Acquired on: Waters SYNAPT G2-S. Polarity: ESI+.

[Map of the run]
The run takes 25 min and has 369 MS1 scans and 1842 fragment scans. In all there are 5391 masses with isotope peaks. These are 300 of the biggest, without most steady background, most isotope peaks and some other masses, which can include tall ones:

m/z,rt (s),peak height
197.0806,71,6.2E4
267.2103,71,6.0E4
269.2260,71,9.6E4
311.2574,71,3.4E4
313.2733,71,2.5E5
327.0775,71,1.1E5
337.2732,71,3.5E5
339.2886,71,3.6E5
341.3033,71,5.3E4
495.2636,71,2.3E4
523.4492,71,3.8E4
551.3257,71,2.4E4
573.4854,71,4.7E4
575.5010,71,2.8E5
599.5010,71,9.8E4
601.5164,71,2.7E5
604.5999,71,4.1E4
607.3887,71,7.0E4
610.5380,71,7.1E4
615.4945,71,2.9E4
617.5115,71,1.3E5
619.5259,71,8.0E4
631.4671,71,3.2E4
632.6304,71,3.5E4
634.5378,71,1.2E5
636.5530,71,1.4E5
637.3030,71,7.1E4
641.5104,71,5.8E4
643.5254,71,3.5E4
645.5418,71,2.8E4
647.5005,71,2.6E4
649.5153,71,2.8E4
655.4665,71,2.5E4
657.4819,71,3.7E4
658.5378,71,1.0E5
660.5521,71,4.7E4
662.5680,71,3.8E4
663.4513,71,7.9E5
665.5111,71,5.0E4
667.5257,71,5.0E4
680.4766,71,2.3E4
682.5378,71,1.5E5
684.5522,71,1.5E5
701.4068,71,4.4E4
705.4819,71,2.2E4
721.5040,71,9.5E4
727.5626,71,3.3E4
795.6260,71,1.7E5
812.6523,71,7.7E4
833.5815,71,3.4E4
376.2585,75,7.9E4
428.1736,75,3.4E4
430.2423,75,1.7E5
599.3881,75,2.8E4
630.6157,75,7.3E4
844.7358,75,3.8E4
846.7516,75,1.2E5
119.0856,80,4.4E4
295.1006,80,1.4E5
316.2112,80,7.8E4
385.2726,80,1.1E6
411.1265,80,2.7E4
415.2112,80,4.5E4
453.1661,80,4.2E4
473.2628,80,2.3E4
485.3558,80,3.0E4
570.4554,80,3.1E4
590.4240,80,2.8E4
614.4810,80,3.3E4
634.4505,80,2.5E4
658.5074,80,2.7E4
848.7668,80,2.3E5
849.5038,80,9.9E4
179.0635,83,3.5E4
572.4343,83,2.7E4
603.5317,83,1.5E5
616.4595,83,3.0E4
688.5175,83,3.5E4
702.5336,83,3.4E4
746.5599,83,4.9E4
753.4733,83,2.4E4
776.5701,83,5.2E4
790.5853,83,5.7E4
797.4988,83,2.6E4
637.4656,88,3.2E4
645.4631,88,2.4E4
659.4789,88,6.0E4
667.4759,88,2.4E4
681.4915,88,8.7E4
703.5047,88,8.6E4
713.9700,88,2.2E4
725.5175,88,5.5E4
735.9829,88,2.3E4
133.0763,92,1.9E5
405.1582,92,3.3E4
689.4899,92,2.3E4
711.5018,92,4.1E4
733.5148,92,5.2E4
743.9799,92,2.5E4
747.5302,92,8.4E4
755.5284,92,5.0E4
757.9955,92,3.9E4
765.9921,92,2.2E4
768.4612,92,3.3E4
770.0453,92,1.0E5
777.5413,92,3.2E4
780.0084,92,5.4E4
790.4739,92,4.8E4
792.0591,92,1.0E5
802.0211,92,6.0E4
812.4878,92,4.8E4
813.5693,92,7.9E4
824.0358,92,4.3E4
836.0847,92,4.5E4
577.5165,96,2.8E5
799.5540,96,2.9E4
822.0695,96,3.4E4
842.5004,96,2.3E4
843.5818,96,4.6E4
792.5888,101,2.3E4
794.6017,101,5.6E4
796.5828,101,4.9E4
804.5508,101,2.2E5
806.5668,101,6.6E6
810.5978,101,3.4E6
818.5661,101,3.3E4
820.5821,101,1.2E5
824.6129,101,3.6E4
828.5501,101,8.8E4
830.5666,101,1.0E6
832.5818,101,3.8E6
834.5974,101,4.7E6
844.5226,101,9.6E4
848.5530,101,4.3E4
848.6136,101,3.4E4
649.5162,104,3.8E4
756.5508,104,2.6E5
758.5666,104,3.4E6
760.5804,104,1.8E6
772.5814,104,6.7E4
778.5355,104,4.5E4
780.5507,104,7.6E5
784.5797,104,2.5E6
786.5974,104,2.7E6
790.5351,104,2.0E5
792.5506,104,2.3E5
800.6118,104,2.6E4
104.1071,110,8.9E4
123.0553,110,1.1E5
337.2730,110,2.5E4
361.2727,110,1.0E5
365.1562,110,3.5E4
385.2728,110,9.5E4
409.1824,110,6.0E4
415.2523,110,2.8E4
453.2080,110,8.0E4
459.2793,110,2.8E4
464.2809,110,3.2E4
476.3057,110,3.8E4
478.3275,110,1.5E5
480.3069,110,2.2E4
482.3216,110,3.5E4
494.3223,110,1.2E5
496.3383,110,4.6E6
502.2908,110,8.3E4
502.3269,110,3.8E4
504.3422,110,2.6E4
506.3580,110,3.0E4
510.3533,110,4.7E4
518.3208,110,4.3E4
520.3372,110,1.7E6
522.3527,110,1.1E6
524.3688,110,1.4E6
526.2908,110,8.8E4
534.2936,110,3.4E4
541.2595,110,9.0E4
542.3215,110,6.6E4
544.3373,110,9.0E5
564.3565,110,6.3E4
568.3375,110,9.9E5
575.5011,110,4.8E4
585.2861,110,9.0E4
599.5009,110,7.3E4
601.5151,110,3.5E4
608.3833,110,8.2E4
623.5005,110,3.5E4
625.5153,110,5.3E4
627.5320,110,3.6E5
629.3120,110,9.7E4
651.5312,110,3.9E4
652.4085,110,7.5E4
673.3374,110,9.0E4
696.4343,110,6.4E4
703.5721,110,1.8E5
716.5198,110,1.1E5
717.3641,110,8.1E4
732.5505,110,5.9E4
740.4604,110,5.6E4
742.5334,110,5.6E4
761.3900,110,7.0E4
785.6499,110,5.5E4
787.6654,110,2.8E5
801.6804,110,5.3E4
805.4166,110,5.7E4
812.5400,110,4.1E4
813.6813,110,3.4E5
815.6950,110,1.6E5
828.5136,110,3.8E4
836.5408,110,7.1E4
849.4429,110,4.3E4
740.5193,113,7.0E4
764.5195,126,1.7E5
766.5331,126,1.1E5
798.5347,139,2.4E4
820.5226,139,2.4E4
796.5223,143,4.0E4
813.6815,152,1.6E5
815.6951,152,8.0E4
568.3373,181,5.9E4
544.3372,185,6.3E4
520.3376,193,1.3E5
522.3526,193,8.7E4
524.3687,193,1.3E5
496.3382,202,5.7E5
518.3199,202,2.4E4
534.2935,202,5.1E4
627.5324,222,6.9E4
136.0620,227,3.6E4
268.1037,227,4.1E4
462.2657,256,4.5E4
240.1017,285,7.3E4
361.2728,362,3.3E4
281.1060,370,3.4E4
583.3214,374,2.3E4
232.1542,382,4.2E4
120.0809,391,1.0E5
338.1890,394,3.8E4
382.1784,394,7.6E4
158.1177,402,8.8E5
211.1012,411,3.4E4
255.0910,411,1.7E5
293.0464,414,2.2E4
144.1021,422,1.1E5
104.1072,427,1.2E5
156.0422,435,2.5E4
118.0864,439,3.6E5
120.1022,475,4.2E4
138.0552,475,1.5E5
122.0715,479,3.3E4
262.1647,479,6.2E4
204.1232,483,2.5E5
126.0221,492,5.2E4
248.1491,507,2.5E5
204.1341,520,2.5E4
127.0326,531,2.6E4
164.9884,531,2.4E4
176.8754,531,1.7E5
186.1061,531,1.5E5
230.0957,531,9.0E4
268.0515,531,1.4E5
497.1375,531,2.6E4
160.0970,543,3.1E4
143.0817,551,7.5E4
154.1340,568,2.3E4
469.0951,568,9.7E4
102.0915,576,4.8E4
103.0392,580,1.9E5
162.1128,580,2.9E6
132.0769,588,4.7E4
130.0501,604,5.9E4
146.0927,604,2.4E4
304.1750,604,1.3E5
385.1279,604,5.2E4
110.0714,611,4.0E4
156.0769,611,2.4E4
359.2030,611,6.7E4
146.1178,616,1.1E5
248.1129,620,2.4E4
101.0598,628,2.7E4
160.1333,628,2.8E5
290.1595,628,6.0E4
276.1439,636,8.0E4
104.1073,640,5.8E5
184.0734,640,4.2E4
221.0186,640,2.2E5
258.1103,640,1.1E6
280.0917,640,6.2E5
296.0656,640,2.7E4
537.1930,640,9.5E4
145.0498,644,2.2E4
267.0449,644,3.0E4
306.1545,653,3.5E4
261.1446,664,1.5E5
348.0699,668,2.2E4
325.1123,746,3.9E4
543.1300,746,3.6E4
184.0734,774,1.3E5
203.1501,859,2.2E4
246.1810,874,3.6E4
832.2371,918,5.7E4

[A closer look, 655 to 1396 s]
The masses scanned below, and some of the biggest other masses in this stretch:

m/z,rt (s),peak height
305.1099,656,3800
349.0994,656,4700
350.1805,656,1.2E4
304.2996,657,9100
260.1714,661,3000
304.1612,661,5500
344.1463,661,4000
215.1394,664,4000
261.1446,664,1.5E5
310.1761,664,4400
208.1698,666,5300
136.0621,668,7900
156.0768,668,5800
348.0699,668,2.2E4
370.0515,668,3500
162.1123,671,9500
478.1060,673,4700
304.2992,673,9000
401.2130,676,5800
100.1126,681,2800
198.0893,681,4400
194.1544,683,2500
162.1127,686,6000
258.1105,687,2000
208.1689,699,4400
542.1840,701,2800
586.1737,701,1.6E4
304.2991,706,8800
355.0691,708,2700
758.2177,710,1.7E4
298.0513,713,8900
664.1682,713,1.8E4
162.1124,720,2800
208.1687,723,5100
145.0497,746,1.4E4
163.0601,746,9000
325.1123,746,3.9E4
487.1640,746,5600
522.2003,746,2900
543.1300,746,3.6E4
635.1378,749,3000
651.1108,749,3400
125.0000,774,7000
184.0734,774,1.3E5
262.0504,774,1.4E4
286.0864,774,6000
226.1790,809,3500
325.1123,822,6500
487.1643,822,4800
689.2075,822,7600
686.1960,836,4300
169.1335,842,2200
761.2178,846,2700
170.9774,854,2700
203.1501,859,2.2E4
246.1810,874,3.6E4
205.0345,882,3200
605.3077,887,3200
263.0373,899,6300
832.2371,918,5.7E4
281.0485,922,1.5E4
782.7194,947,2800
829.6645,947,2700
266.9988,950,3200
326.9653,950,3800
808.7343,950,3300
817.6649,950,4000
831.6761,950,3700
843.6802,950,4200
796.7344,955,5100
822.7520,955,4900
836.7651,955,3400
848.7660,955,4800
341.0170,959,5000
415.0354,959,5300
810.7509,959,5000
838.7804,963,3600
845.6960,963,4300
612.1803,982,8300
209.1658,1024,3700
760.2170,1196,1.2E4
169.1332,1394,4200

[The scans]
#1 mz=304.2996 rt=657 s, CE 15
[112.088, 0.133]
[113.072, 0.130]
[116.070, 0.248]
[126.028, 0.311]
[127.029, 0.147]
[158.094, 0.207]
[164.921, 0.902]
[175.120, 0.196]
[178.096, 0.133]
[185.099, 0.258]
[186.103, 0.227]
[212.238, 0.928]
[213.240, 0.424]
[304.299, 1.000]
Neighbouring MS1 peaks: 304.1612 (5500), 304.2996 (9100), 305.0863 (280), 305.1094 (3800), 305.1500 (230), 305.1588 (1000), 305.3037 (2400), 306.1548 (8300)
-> Tentatively Benzododecinium, CCCCCCCCCCCC[N+](C)(C)Cc1ccccc1 or a related isomer (C21H38N, [M]+). Some main peaks are unassigned, so the spectrum may be mixed.

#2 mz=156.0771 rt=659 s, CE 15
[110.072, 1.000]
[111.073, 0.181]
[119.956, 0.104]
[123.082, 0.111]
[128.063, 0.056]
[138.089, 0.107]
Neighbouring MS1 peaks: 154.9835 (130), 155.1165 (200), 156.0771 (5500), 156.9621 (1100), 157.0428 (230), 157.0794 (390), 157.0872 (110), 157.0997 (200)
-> Tentatively histidine, NC(Cc1c[nH]cn1)C(=O)O (C6H9N3O2, [M+H]+). Estimated probability 0.53.
Chance of each structure for C6H9N3O2 [M+H]+:
histidine, NC(Cc1c[nH]cn1)C(=O)O: 0.53
none of these: 0.47
Peaks:
m/z 110.072 C5H8N3+ (loss of CH2O2)

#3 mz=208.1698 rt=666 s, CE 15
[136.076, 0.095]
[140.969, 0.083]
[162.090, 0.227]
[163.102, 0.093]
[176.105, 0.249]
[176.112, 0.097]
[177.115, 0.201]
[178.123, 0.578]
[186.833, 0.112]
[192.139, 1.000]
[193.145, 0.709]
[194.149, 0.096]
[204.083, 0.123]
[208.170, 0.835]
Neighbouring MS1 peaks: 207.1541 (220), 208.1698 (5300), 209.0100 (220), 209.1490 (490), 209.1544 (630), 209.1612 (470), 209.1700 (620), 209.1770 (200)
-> Best ion formula, uncertain: C13H22NO+. A better scan would help confirm this. Estimated probability 0.85.
Peaks:
m/z 208.170 C13H22NO+ precursor
m/z 193.145 C12H19NO+•
m/z 192.139 C12H18NO+ (loss of CH4)
m/z 178.123 C11H16NO+ (loss of C2H6)
m/z 136.076 C8H10NO+ (loss of C5H12)

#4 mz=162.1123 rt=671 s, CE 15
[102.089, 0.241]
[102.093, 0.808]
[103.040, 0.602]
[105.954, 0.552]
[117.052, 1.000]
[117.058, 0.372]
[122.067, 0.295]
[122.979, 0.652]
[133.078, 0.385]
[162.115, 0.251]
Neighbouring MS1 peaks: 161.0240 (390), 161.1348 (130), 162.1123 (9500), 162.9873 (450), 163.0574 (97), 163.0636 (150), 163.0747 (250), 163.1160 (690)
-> Best ion formula, uncertain: C7H16NO3+. Some main peaks are unassigned, so the spectrum may be mixed.

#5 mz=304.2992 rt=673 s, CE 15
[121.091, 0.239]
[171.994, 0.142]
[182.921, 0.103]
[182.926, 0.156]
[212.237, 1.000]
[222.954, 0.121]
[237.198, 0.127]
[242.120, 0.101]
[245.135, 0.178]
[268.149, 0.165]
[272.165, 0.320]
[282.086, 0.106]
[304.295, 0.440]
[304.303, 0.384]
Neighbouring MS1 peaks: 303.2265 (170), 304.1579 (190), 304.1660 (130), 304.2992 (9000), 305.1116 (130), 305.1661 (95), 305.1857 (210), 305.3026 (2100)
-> Tentatively Benzododecinium, CCCCCCCCCCCC[N+](C)(C)Cc1ccccc1 or a related isomer (C21H38N, [M]+).

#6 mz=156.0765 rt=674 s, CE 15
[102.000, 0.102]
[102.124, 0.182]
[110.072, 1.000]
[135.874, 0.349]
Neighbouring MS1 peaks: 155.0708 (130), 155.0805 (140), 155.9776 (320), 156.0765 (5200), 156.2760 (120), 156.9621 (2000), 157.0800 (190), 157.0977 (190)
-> Likely formula C6H9N3O2 ([M+H]+, ion C6H10N3O2+). Estimated probability 0.88.
Chance of each structure for C6H9N3O2 [M+H]+:
histidine, NC(Cc1c[nH]cn1)C(=O)O: 0.14
Cc1ncc(N)n1CC(=O)O (in silico): 0.10
3-(1-Pyrazolyl)-alanine, NC(Cn1cccn1)C(=O)O: 0.04
none of these: 0.72
Peaks:
m/z 110.072 C5H8N3+ (loss of CH2O2)

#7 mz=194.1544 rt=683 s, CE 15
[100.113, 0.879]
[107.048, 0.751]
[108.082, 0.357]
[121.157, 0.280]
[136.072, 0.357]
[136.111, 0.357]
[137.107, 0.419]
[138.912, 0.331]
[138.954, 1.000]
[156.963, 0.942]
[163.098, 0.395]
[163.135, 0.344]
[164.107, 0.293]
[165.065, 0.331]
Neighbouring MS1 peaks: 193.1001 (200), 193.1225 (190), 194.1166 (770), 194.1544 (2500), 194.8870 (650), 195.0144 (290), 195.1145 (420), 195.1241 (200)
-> Fragments with one fitting formula: 137.107 C8H13N2+, 108.082 C7H10N+, 100.113 C6H14N+. Formula: undetermined. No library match.

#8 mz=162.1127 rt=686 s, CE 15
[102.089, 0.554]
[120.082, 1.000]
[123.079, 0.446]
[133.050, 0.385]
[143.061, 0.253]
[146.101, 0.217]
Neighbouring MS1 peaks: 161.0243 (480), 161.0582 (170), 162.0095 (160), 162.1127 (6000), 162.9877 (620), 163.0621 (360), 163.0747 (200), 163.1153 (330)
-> Ion formula C7H16NO3+; adduct and structure open. A better scan would help confirm this. Some main peaks are unassigned, so the spectrum may be mixed.

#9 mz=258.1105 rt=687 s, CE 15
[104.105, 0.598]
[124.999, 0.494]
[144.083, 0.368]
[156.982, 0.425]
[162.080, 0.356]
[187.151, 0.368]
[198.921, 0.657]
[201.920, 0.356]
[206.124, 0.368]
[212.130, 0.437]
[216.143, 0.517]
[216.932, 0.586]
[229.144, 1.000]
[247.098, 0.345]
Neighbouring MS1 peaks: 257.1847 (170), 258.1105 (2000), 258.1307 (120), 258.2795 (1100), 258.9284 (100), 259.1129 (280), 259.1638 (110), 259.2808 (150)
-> Ion formula C8H21NO6P+; adduct and structure open. A better scan would help confirm this. Some main peaks are unassigned, so the spectrum may be mixed. The spectrum may be mixed.

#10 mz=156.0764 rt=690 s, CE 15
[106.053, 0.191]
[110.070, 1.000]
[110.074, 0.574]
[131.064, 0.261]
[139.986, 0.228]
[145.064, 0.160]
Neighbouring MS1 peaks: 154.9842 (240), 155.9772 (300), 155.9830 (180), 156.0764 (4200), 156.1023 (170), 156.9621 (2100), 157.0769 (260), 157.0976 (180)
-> Best ion formula, uncertain: C6H10N3O2+. A better scan would help confirm this.

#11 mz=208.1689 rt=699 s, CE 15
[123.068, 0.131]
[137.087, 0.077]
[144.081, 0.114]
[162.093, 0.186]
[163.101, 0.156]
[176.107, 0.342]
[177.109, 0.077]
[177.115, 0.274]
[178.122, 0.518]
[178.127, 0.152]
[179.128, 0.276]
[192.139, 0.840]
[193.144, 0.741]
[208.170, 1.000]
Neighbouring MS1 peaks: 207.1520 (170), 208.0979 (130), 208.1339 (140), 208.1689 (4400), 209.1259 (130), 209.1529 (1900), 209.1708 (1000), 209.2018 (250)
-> Best ion formula, uncertain: C13H22NO+. A better scan would help confirm this.

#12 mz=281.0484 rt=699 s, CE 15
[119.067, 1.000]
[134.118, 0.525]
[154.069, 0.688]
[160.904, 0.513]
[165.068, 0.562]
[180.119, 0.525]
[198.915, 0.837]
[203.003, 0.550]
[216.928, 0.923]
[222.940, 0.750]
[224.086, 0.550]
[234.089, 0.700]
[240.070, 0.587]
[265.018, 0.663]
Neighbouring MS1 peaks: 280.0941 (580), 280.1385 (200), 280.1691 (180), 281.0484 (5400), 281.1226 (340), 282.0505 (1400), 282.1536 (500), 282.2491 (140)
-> Precursor loses C6H6 to 203.003. Formula: undetermined. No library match.

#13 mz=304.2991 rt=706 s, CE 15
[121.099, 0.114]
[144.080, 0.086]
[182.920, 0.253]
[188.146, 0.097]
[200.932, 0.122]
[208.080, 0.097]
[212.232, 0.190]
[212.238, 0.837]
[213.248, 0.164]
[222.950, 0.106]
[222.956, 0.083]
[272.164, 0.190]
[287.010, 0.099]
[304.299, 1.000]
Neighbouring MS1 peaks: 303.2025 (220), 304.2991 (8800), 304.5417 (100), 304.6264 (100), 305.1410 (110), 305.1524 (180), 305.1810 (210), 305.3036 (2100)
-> Tentatively Benzododecinium, CCCCCCCCCCCC[N+](C)(C)Cc1ccccc1 or a related isomer (C21H38N, [M]+).

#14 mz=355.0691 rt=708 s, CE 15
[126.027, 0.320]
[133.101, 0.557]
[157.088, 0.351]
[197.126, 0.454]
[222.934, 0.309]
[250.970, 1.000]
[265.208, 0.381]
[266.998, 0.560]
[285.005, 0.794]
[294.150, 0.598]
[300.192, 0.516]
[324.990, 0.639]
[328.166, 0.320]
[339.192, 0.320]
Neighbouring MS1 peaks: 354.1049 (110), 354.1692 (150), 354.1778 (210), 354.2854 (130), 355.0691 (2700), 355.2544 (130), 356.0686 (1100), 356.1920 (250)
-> Fragments with one fitting formula: 133.101 C10H13+. Formula: undetermined. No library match.

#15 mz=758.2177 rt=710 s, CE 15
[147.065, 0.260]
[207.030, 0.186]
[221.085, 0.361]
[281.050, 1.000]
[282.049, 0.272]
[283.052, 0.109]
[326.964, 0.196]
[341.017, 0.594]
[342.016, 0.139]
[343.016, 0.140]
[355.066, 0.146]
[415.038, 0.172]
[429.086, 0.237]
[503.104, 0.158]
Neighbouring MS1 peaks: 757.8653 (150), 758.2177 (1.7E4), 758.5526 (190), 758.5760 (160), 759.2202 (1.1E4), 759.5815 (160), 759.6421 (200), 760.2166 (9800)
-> Likely siloxane background ion. Estimated probability 0.95.

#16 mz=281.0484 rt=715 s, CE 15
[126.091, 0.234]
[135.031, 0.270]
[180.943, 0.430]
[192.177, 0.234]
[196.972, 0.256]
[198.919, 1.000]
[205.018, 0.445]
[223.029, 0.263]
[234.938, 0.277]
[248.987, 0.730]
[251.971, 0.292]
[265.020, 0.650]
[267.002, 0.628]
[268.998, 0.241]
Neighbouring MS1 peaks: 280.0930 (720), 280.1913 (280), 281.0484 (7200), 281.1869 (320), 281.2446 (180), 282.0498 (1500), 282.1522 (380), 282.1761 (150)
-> Formula: undetermined. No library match.

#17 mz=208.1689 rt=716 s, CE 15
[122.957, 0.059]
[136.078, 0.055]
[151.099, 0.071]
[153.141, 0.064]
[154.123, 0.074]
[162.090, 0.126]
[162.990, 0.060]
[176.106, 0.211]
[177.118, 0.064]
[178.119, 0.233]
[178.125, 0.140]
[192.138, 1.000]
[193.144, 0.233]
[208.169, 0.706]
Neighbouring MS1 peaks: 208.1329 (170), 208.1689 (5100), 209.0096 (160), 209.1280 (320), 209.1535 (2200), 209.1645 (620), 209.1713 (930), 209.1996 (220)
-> Best ion formula, uncertain: C13H22NO+. A better scan would help confirm this. Estimated probability 0.80.
Peaks:
m/z 208.169 C13H22NO+ precursor
m/z 192.138 C12H18NO+ (loss of CH4)
m/z 154.123 C9H16NO+ (loss of C4H6)

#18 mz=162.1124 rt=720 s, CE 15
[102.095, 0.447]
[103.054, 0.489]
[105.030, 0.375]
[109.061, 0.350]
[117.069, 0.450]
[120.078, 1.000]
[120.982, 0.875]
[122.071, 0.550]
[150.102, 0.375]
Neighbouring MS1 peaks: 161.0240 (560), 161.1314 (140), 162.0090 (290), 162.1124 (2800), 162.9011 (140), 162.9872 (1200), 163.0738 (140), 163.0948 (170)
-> Best ion formula, uncertain: C7H16NO3+. Some main peaks are unassigned, so the spectrum may be mixed.

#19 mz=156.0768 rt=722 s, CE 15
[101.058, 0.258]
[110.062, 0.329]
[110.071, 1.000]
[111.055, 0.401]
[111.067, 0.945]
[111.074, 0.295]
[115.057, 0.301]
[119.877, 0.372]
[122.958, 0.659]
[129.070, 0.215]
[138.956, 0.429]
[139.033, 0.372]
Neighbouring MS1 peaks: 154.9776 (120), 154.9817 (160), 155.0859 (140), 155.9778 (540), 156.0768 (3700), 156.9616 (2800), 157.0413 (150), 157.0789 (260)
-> Best ion formula, uncertain: C6H10N3O2+. Some main peaks are unassigned, so the spectrum may be mixed.

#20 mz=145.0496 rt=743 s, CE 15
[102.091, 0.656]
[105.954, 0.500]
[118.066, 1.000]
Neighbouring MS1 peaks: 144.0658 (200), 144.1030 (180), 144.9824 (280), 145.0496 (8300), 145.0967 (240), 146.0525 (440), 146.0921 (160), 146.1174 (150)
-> Best ion formula, uncertain: C6H9O4+. Some main peaks are unassigned, so the spectrum may be mixed.

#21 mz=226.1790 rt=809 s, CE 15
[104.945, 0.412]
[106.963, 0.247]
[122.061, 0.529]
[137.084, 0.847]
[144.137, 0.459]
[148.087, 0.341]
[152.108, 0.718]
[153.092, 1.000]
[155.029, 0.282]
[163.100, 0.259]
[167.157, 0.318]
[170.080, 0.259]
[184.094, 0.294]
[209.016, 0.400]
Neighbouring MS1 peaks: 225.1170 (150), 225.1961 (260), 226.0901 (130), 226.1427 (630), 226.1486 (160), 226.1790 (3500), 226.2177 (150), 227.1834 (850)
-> Best ion formula, uncertain: C13H24NO2+. Some main peaks are unassigned, so the spectrum may be mixed.

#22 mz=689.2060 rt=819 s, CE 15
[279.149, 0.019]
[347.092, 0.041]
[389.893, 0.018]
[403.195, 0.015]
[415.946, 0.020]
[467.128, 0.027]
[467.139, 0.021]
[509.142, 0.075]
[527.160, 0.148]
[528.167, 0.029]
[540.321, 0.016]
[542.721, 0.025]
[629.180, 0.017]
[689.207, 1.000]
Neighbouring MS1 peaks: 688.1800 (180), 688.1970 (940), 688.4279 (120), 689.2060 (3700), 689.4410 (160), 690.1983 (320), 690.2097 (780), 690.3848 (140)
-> Best ion formula, uncertain: C24H42NaO21+. Estimated probability 0.69.
Peaks:
m/z 689.207 C24H42NaO21+ precursor
m/z 527.160 C18H32NaO16+ (loss of C6H10O5)
m/z 467.128 C14H27O17+
m/z 347.092 C21H15O5+

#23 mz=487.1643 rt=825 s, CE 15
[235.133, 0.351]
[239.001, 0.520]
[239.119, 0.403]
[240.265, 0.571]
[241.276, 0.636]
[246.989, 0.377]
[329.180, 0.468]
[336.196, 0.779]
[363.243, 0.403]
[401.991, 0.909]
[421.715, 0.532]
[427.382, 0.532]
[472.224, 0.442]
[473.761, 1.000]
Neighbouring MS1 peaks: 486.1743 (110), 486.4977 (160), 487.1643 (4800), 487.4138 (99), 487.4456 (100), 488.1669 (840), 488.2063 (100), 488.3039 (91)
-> Formula: undetermined. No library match.

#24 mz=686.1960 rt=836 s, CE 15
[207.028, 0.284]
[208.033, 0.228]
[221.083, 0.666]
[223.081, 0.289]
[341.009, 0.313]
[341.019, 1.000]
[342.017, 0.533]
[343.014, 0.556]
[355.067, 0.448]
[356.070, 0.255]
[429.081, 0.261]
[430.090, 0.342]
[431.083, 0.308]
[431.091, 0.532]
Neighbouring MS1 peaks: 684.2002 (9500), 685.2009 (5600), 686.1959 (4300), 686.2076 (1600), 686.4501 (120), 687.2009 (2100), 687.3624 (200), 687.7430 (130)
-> Formula candidates: C33H37NO13P+ 0.25. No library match.

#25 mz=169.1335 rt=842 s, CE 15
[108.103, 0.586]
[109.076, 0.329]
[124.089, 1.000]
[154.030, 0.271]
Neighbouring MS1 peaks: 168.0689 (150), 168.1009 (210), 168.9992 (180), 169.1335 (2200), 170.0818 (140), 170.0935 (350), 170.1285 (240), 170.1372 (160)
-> Best ion formula, uncertain: C9H17N2O+. Estimated probability 0.51. The spectrum may be mixed.
Peaks:
m/z 109.076 C6H9N2+ (loss of C3H8O)

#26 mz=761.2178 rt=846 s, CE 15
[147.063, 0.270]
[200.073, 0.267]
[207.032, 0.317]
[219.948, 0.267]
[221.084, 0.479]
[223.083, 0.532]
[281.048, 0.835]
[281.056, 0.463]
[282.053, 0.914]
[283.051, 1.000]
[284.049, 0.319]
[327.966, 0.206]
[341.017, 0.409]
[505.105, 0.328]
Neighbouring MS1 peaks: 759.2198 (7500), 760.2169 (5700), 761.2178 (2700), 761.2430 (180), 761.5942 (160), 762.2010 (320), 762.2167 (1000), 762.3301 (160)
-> Likely siloxane background ion. A better scan would help confirm this. Estimated probability 0.93.

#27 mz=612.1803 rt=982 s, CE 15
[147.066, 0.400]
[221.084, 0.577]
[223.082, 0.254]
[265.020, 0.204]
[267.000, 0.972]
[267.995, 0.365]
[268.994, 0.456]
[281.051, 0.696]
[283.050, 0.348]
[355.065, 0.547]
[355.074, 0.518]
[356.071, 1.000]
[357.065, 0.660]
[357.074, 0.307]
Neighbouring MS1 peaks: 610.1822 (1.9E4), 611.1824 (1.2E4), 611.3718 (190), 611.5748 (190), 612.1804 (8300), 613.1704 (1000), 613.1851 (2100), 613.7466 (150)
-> Likely siloxane background ion. A better scan would help confirm this. Estimated probability 0.93.

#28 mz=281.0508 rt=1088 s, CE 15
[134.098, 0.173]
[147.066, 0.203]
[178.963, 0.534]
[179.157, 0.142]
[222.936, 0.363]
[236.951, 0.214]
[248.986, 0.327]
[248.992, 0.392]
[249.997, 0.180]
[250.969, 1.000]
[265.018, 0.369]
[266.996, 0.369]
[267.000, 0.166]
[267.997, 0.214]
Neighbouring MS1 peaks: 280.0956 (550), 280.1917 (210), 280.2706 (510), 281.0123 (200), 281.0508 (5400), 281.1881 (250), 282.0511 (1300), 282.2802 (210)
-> Formula: undetermined. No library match.

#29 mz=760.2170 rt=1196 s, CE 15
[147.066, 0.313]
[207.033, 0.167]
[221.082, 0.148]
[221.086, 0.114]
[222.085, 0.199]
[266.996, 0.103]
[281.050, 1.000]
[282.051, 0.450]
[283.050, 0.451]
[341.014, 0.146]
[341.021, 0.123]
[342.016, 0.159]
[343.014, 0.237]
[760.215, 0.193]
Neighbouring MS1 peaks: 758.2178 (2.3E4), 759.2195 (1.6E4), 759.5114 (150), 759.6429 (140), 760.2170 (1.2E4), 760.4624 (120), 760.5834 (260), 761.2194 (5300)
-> Likely siloxane background ion. Estimated probability 0.95.

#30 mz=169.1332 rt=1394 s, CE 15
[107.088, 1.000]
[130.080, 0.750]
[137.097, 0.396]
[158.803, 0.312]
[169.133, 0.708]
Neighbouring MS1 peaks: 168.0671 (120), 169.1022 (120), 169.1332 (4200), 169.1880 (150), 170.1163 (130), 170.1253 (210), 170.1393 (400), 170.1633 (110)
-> Ion formula C9H17N2O+; adduct and structure open. A better scan would help confirm this. Some main peaks are unassigned, so the spectrum may be mixed.

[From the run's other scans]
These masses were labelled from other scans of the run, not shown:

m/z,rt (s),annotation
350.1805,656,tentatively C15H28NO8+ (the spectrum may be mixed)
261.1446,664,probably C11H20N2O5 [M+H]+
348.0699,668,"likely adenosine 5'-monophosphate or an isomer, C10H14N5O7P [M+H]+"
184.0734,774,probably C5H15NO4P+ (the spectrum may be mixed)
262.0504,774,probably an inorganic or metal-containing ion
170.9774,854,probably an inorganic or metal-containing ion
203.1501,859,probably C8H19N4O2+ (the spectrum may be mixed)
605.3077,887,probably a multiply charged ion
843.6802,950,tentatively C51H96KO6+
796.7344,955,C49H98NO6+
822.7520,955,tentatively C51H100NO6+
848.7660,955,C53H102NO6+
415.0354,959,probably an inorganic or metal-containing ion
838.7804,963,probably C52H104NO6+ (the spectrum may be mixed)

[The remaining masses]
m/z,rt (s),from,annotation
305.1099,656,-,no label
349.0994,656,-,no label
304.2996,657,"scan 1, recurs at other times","tentatively Benzododecinium or an isomer, C21H38N [M]+ (the spectrum may be mixed), usually a lab contaminant (perhaps background, or a peak's tail)"
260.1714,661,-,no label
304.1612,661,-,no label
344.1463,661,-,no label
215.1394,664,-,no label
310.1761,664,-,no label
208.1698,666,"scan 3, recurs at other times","tentatively C13H22NO+ (perhaps background, or a peak's tail)"
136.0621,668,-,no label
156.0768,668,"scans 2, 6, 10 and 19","tentatively histidine, C6H9N3O2 [M+H]+"
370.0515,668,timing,probably [M+Na]+ of the molecule that gives 348.0699 (likely adenosine 5'-monophosphate or an isomer)
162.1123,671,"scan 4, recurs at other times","tentatively C7H16NO3+ (the spectrum may be mixed) (perhaps background, or a peak's tail)"
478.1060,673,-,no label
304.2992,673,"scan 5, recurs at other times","tentatively Benzododecinium or an isomer, C21H38N [M]+, usually a lab contaminant (perhaps background, or a peak's tail)"
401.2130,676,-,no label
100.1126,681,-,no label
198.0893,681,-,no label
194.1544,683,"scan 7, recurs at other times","no label (perhaps background, or a peak's tail)"
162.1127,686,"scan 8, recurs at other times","probably C7H16NO3+ (the spectrum may be mixed) (perhaps background, or a peak's tail)"
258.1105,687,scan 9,probably C8H21NO6P+ (the spectrum may be mixed)
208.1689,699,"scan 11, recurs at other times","tentatively C13H22NO+ (perhaps background, or a peak's tail)"
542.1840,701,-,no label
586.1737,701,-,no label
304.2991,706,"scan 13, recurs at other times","tentatively Benzododecinium or an isomer, C21H38N [M]+, usually a lab contaminant (perhaps background, or a peak's tail)"
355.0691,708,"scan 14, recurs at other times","no label (perhaps background, or a peak's tail)"
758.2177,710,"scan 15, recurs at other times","probably a siloxane background ion (perhaps background, or a peak's tail)"
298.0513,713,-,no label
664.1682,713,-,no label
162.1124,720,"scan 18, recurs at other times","tentatively C7H16NO3+ (the spectrum may be mixed) (perhaps background, or a peak's tail)"
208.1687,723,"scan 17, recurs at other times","tentatively C13H22NO+ (perhaps background, or a peak's tail)"
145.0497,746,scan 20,tentatively C6H9O4+ (the spectrum may be mixed)
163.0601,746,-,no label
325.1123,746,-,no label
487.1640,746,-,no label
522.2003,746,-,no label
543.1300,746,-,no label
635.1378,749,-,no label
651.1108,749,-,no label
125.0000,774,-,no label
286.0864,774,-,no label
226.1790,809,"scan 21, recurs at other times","tentatively C13H24NO2+ (the spectrum may be mixed) (perhaps background, or a peak's tail)"
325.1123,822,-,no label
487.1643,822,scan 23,no label
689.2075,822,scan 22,tentatively C24H42NaO21+
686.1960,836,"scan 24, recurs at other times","no label (perhaps background, or a peak's tail)"
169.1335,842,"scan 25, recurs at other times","tentatively C9H17N2O+ (the spectrum may be mixed) (perhaps background, or a peak's tail)"
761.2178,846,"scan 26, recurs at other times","probably a siloxane background ion (perhaps background, or a peak's tail)"
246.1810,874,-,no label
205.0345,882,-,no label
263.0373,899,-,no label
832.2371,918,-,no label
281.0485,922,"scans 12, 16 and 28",no label
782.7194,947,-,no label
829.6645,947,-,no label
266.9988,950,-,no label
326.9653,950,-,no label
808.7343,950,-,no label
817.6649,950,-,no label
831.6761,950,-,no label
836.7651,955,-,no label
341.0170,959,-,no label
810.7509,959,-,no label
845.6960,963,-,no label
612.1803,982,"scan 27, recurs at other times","probably a siloxane background ion (perhaps background, or a peak's tail)"
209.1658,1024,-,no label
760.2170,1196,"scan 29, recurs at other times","probably a siloxane background ion (perhaps background, or a peak's tail)"
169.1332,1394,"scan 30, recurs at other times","probably C9H17N2O+ (the spectrum may be mixed) (perhaps background, or a peak's tail)"

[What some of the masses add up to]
- At 668 s, 2 masses probably come from one molecule, likely adenosine 5'-monophosphate or an isomer (C10H14N5O7P): 348.0699 [M+H]+ and 370.0515 [M+Na]+.